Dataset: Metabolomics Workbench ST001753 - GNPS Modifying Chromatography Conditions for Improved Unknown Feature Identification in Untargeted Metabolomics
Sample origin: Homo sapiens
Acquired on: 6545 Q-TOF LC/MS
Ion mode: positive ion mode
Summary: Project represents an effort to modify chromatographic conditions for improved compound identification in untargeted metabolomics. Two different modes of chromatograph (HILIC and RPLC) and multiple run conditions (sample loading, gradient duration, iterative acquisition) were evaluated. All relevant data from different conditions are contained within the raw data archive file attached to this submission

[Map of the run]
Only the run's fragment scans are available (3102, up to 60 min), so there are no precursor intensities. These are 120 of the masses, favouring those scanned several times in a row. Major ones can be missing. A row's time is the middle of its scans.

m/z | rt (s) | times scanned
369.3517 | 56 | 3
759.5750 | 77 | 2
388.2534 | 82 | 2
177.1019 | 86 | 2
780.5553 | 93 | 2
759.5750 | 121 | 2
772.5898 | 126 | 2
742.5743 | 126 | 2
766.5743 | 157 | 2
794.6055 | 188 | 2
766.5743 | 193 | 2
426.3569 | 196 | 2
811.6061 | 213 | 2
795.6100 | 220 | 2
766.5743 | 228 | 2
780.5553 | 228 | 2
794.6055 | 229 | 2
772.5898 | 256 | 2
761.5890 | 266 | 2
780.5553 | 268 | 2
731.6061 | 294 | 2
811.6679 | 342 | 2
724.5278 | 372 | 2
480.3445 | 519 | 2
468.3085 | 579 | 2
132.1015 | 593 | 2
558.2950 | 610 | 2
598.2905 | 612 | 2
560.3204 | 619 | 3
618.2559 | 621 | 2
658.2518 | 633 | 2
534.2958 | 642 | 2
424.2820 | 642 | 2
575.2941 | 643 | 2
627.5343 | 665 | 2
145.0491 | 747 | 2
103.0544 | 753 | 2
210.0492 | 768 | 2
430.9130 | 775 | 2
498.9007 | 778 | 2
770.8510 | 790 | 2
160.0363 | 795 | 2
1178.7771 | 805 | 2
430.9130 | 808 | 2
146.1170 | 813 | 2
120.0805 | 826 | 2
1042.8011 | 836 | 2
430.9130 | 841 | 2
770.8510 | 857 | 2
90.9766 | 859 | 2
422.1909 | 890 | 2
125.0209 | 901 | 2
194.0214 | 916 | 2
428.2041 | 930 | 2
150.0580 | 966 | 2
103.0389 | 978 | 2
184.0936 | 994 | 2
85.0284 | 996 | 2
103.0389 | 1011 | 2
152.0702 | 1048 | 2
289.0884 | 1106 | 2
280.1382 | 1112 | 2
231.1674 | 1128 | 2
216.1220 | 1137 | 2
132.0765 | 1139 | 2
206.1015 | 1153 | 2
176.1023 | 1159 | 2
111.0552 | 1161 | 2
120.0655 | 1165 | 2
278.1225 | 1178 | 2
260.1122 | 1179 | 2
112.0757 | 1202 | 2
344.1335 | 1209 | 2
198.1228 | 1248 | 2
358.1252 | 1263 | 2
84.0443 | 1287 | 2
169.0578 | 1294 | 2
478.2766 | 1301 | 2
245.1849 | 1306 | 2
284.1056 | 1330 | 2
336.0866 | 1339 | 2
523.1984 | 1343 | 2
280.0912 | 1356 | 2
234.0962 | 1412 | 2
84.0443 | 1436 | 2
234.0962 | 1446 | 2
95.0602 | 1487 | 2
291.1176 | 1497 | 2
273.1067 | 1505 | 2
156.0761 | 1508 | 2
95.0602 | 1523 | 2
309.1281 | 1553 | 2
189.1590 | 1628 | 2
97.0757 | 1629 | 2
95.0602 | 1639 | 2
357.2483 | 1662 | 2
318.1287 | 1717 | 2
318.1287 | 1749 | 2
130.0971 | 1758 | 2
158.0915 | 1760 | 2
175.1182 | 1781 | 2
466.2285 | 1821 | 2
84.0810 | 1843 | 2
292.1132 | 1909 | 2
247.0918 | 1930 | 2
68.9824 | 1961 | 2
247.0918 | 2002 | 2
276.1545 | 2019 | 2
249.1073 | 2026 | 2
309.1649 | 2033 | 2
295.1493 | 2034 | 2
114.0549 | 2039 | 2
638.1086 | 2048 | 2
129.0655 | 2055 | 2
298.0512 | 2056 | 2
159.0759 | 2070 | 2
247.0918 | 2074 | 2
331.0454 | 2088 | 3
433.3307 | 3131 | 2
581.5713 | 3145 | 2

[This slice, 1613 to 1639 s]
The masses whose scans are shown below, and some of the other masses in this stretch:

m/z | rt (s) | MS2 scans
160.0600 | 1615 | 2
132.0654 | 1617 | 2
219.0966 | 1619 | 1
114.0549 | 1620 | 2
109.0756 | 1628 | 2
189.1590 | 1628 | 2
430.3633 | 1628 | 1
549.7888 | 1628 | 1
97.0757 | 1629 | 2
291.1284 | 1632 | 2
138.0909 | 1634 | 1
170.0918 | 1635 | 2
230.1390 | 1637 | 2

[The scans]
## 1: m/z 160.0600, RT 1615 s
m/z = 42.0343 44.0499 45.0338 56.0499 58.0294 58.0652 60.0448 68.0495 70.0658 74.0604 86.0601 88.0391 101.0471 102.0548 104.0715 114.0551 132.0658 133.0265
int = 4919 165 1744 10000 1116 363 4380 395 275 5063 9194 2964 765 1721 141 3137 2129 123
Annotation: Composition C6H10NO4+; not identified further.
Assigned peaks:
132.0658 C5H10NO3+ (CO lost)
114.0551 C5H8NO2+ (CH2O2 lost)
102.0548 C4H8NO2+ (C2H2O2 lost)
88.0391 C3H6NO2+ (C3H4O2 lost)
86.0601 C4H8NO+ (C2H2O3 lost)
74.0604 C3H8NO+ (C3H2O3 lost)
60.0448 C2H6NO+
58.0294 C2H4NO+
56.0499 C3H6N+
45.0338 C2H5O+
42.0343 C2H4N+

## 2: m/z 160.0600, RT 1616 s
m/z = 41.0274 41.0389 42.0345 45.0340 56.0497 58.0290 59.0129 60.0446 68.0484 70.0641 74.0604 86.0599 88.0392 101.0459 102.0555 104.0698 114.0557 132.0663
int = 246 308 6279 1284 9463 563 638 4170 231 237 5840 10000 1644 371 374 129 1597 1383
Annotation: Composition C6H10NO4+; not identified further. Class: Carboxylic acids and derivatives.
Assigned peaks:
132.0663 C5H10NO3+ (CO lost)
114.0557 C5H8NO2+ (CH2O2 lost)
88.0392 C3H6NO2+ (C3H4O2 lost)
86.0599 C4H8NO+ (C2H2O3 lost)
74.0604 C3H8NO+ (C3H2O3 lost)
60.0446 C2H6NO+
59.0129 C2H3O2+
58.0290 C2H4NO+
56.0497 C3H6N+
45.0340 C2H5O+
42.0345 C2H4N+

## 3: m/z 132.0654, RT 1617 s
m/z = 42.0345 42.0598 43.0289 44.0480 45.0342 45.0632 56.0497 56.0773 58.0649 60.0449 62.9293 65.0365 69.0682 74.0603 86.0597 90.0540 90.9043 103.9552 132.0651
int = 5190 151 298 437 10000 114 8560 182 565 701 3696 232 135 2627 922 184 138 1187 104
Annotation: Composition C5H10NO3+; not identified further.
Assigned peaks:
132.0651 C5H10NO3+ (precursor)
86.0597 C4H8NO+ (CH2O2 lost)
74.0603 C3H8NO+ (C2H2O2 lost)
60.0449 C2H6NO+ (C3H4O2 lost)
58.0649 C3H8N+ (C2H2O3 lost)
56.0497 C3H6N+ (C2H4O3 lost)
45.0342 C2H5O+ (C3H5NO2 lost)
44.0480 C2H6N+ (C3H4O3 lost)
42.0345 C2H4N+ (C3H6O3 lost)

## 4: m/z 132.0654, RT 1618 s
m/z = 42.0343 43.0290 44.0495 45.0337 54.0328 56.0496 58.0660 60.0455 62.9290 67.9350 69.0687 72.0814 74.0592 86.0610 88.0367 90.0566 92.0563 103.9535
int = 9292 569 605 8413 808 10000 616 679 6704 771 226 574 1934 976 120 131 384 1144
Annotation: Composition C5H10NO3+; not identified further.
Assigned peaks:
86.0610 C4H8NO+ (CH2O2 lost)
74.0592 C3H8NO+ (C2H2O2 lost)
60.0455 C2H6NO+ (C3H4O2 lost)
58.0660 C3H8N+ (C2H2O3 lost)
56.0496 C3H6N+ (C2H4O3 lost)
54.0328 C3H4N+ (C2H6O3 lost)
45.0337 C2H5O+ (C3H5NO2 lost)
44.0495 C2H6N+ (C3H4O3 lost)
42.0343 C2H4N+ (C3H6O3 lost)

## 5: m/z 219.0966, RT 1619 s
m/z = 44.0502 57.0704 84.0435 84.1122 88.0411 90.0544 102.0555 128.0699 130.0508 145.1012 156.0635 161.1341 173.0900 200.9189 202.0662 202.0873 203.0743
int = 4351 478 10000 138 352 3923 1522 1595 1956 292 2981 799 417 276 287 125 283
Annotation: [M+H]+ of Gamma-Glutamylalanine (C8H14N2O5); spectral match. CC(NC(=O)CCC(N)C(=O)O)C(=O)O.
Assigned peaks:
130.0508 C5H8NO3+ (C3H7NO2 lost)
128.0699 C6H10NO2+ (C2H5NO3 lost)
102.0555 C4H8NO2+ (*CCC(N)C(=O)O)
90.0544 C3H8NO2+
84.0435 C4H6NO+
44.0502 C2H6N+

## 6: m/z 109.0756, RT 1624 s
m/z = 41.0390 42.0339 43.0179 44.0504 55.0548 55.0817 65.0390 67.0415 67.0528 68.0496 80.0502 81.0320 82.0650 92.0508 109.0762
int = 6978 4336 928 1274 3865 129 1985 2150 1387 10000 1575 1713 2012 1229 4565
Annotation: Composition C6H9N2+; not identified further.
Assigned peaks:
109.0762 C6H9N2+ (precursor)
92.0508 C6H6N+ (NH3 lost)
82.0650 C5H8N+ (HCN lost)
80.0502 C5H6N+ (CH3N lost)
68.0496 C4H6N+ (C2H3N lost)
67.0528 C5H7+ (CH2N2 lost)
65.0390 C5H5+ (CH4N2 lost)
55.0548 C4H7+ (C2H2N2 lost)
44.0504 C2H6N+ (C4H3N lost)
42.0339 C2H4N+ (C4H5N lost)
41.0390 C3H5+ (C3H4N2 lost)

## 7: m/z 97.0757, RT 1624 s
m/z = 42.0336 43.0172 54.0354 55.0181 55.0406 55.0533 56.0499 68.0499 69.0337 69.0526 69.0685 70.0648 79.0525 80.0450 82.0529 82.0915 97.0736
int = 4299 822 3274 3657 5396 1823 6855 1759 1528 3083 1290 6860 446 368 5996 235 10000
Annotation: Precursor loses HCN to 70.0648. Ranked ion formulas (unconfirmed): C5H9N2+ 0.86. The first would be C5H8N2 as [M+H]+. Assuming C5H9N2+: peaks explained: 70.0648 C4H8N+, 68.0499 C4H6N+, 56.0499 C3H6N+, 55.0533 C4H7+, 42.0336 C2H4N+. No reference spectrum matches.

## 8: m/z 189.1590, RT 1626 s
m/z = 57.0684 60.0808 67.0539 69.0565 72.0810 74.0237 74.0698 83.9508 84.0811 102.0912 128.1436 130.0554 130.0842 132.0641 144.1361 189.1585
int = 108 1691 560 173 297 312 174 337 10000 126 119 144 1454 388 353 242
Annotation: [M+H]+ of Nepsilon,nepsilon,nepsilon-trimethyllysine (C9H20N2O2); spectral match. C[N+](C)(C)CCCCC(N)C(=O)[O-].
Assigned peaks:
189.1585 C9H21N2O2+ (precursor)
84.0811 C5H10N+
74.0237 C2H4NO2+
67.0539 C5H7+
60.0808 C3H10N+ protonated trimethylamine

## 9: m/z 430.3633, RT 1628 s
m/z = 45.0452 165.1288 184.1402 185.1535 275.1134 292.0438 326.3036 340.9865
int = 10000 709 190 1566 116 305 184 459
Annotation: Ranked ion formulas (unconfirmed): C23H48N3O4+ 0.62. The first would be C23H47N3O4 as [M+H]+. Assuming C23H48N3O4+: assigned product ions: 185.1535 C11H21O2+, 165.1288 C11H17O+. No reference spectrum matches.

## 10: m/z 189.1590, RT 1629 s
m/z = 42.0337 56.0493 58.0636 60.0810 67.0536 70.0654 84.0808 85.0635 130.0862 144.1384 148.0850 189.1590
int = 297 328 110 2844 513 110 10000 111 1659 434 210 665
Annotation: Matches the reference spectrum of Nepsilon,nepsilon,nepsilon-trimethyllysine. Formula C9H20N2O2, ion [M+H]+, structure C[N+](C)(C)CCCCC(N)C(=O)[O-].
Assigned peaks:
189.1590 C9H21N2O2+ (precursor)
144.1384 C8H18NO+ (CH3NO lost)
130.0862 C6H12NO2+ (C3H9N lost)
85.0635 C5H9O+
84.0808 C5H10N+
67.0536 C5H7+
60.0810 C3H10N+ protonated trimethylamine
56.0493 C3H6N+

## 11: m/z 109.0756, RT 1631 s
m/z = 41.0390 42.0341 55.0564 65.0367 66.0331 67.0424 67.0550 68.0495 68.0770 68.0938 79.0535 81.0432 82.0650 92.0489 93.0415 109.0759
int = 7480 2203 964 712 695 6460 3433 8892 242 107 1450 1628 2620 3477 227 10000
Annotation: Composition C6H9N2+; not identified further. Possibly formed in the source.
Assigned peaks:
109.0759 C6H9N2+ (precursor)
92.0489 C6H6N+ (NH3 lost)
82.0650 C5H8N+ (HCN lost)
81.0432 C4H5N2+ (C2H4 lost)
68.0495 C4H6N+ (C2H3N lost)
67.0550 C5H7+ (CH2N2 lost)
66.0331 C4H4N+ (C2H5N lost)
42.0341 C2H4N+ (C4H5N lost)
41.0390 C3H5+ (C3H4N2 lost)

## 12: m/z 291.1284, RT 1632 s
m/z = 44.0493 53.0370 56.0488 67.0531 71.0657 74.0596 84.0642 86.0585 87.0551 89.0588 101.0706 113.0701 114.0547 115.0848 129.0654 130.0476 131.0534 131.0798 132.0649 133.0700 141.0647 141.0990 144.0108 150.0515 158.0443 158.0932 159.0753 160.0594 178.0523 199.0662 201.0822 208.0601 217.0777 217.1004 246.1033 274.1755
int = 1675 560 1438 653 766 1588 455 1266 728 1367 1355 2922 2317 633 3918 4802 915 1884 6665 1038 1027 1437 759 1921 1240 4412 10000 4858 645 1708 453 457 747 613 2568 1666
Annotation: Likely formula C10H18N4O6 ([M+H]+, ion C10H19N4O6+). Class: Carboxylic acids and derivatives.
Ranked candidates for C10H18N4O6 [M+H]+:
0.31 NC(=O)CN(CCN(CC(=O)O)CC(=O)O)CC(N)=O
0.15 NC(=O)CN(CCN(CC(N)=O)CC(=O)O)CC(=O)O
0.04 NC(=O)CN(CCN(CNC=O)CC(=O)O)COC=O
0.50 not listed
Assigned peaks:
160.0594 C6H10NO4+
159.0753 C6H11N2O3+
158.0932 C6H12N3O2+
158.0443 C6H8NO4+
150.0515 C3H8N3O4+
141.0647 C6H9N2O2+
132.0649 C5H10NO3+
129.0654 C5H9N2O2+
114.0547 C5H8NO2+
113.0701 C5H9N2O+
101.0706 C4H9N2O+
89.0588 C4H9O2+
87.0551 C3H7N2O+
74.0596 C3H8NO+
67.0531 C5H7+
56.0488 C3H6N+
53.0370 C4H5+
44.0493 C2H6N+

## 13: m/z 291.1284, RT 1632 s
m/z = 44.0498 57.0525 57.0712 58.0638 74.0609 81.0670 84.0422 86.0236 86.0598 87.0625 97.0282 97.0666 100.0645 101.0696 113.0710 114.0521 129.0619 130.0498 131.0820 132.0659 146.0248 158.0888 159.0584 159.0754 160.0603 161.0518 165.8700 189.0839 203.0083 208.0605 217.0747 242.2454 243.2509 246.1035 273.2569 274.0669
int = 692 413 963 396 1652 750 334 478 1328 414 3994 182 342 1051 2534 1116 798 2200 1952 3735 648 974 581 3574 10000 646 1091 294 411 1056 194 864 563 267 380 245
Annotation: Likely formula C10H18N4O6 ([M+H]+, ion C10H19N4O6+).
Ranked candidates for C10H18N4O6 [M+H]+:
0.31 NC(=O)CN(CCN(CC(=O)O)CC(=O)O)CC(N)=O
0.15 NC(=O)CN(CCN(CC(N)=O)CC(=O)O)CC(=O)O
0.04 NC(=O)CN(CCN(CNC=O)CC(=O)O)COC=O
0.50 not listed
Assigned peaks:
160.0603 C6H10NO4+
159.0754 C6H11N2O3+
132.0659 C5H10NO3+
131.0820 C5H11N2O2+
130.0498 C5H8NO3+
113.0710 C5H9N2O+
101.0696 C4H9N2O+
97.0282 C5H5O2+
86.0598 C4H8NO+
86.0236 C3H4NO2+
74.0609 C3H8NO+
57.0712 C4H9+
44.0498 C2H6N+

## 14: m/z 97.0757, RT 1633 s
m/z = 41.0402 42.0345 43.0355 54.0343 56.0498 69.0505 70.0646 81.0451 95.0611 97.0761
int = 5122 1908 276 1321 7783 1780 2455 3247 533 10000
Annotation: Composition C5H9N2+; not identified further. Possibly formed in the source.
Assigned peaks:
97.0761 C5H9N2+ (precursor)
81.0451 C4H5N2+ (CH4 lost)
70.0646 C4H8N+ (HCN lost)
56.0498 C3H6N+ (C2H3N lost)
54.0343 C3H4N+ (C2H5N lost)
42.0345 C2H4N+ (C3H5N lost)

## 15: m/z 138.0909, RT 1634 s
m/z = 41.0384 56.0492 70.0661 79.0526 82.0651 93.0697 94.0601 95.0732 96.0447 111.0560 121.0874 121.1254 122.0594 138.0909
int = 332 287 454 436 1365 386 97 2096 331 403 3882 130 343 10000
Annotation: Composition C8H12NO+; not identified further.
Ranked candidates for C8H12NO [M]+:
0.15 1-hydroxy-2,4,6-trimethylpyridin-1-ium, Cc1cc(C)[n+](O)c(C)c1
0.10 1-hydroxy-2,3,4-trimethylpyridin-1-ium, Cc1cc[n+](O)c(C)c1C
0.10 1-hydroxy-2,4,5-trimethylpyridin-1-ium, Cc1cc(C)[n+](O)cc1C
0.08 1-hydroxy-2,3,6-trimethylpyridin-1-ium, Cc1ccc(C)[n+](O)c1C
0.57 not listed
Assigned peaks:
138.0909 C8H12NO+ (precursor)
122.0594 C7H8NO+ (CH4 lost)
96.0447 C5H6NO+ (C3H6 lost)
93.0697 C7H9+ (CH3NO lost)
82.0651 C5H8N+ (C3H4O lost)
70.0661 C4H8N+ (C4H4O lost)
56.0492 C3H6N+ (C5H6O lost)
41.0384 C3H5+ (C5H7NO lost)

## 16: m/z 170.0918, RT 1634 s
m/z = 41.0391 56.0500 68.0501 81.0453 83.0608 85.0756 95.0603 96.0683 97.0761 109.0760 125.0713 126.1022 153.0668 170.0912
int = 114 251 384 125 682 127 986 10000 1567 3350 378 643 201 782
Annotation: 3-methylhistidine, C7H11N3O2, [M+H]+, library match (level 2). SMILES O=C(O)C(N)Cc1cncn1C.
Assigned peaks:
170.0912 C7H12N3O2+ (precursor)
153.0668 C7H9N2O2+ (NH3 lost)
126.1022 C6H12N3+ (CO2 lost)
125.0713 C6H9N2O+ (CH3NO lost)
109.0760 C6H9N2+ (CH3NO2 lost)
97.0761 C5H9N2+ (*Cc1cncn1C)
95.0603 C5H7N2+ (*Cc1cncn1C)
83.0608 C4H7N2+ (*c1cncn1C)
68.0501 C4H6N+

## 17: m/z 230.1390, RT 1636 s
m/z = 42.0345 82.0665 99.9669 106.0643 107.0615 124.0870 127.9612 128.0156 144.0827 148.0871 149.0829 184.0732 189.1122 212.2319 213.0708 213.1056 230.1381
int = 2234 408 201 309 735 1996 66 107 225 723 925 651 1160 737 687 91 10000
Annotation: Composition C12H16N5+; not identified further.
Assigned peaks:
230.1381 C12H16N5+ (precursor)
189.1122 C10H13N4+ (C2H3N lost)
149.0829 C7H9N4+ (C5H7N lost)
148.0871 C8H10N3+ (C4H6N2 lost)
124.0870 C6H10N3+
107.0615 C6H7N2+
106.0643 C7H8N+
82.0665 C5H8N+
42.0345 C2H4N+

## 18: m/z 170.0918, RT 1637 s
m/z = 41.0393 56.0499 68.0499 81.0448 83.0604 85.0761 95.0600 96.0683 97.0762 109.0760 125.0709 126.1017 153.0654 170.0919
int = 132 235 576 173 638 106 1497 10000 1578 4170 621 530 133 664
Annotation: Level 2: 3-methylhistidine | C7H11N3O2 | [M+H]+ | c1(CC(N)C(=O)O)cncn1C.
Assigned peaks:
170.0919 C7H12N3O2+ (precursor)
153.0654 C7H9N2O2+ (NH3 lost)
126.1017 C6H12N3+ (CO2 lost)
125.0709 C6H9N2O+ (CH3NO lost)
109.0760 C6H9N2+ (CH3NO2 lost)
97.0762 C5H9N2+ (*Cc1cncn1C)
95.0600 C5H7N2+ (*Cc1cncn1C)
83.0604 C4H7N2+ (*c1cncn1C)
68.0499 C4H6N+

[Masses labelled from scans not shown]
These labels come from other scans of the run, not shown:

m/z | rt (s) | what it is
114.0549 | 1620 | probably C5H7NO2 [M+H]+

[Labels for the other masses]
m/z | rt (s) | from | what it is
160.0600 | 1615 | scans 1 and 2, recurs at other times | C6H10NO4+ (perhaps background, or a peak's tail)
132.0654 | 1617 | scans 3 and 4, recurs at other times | C5H10NO3+ (perhaps background, or a peak's tail)
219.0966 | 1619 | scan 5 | putatively Gamma-Glutamylalanine, C8H14N2O5 [M+H]+
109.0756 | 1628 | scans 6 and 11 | C6H9N2+
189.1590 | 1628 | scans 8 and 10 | putatively Nepsilon,nepsilon,nepsilon-trimethyllysine, C9H20N2O2 [M+H]+
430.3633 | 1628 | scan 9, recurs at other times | no label (perhaps background, or a peak's tail)
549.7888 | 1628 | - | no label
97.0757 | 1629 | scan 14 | C5H9N2+
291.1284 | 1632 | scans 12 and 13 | probably C10H18N4O6 [M+H]+
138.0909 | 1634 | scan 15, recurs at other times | C8H12NO+ (perhaps background, or a peak's tail)
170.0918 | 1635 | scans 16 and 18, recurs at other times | putatively 3-methylhistidine, C7H11N3O2 [M+H]+ (perhaps background, or a peak's tail)
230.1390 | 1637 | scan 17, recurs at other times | C12H16N5+ (perhaps background, or a peak's tail)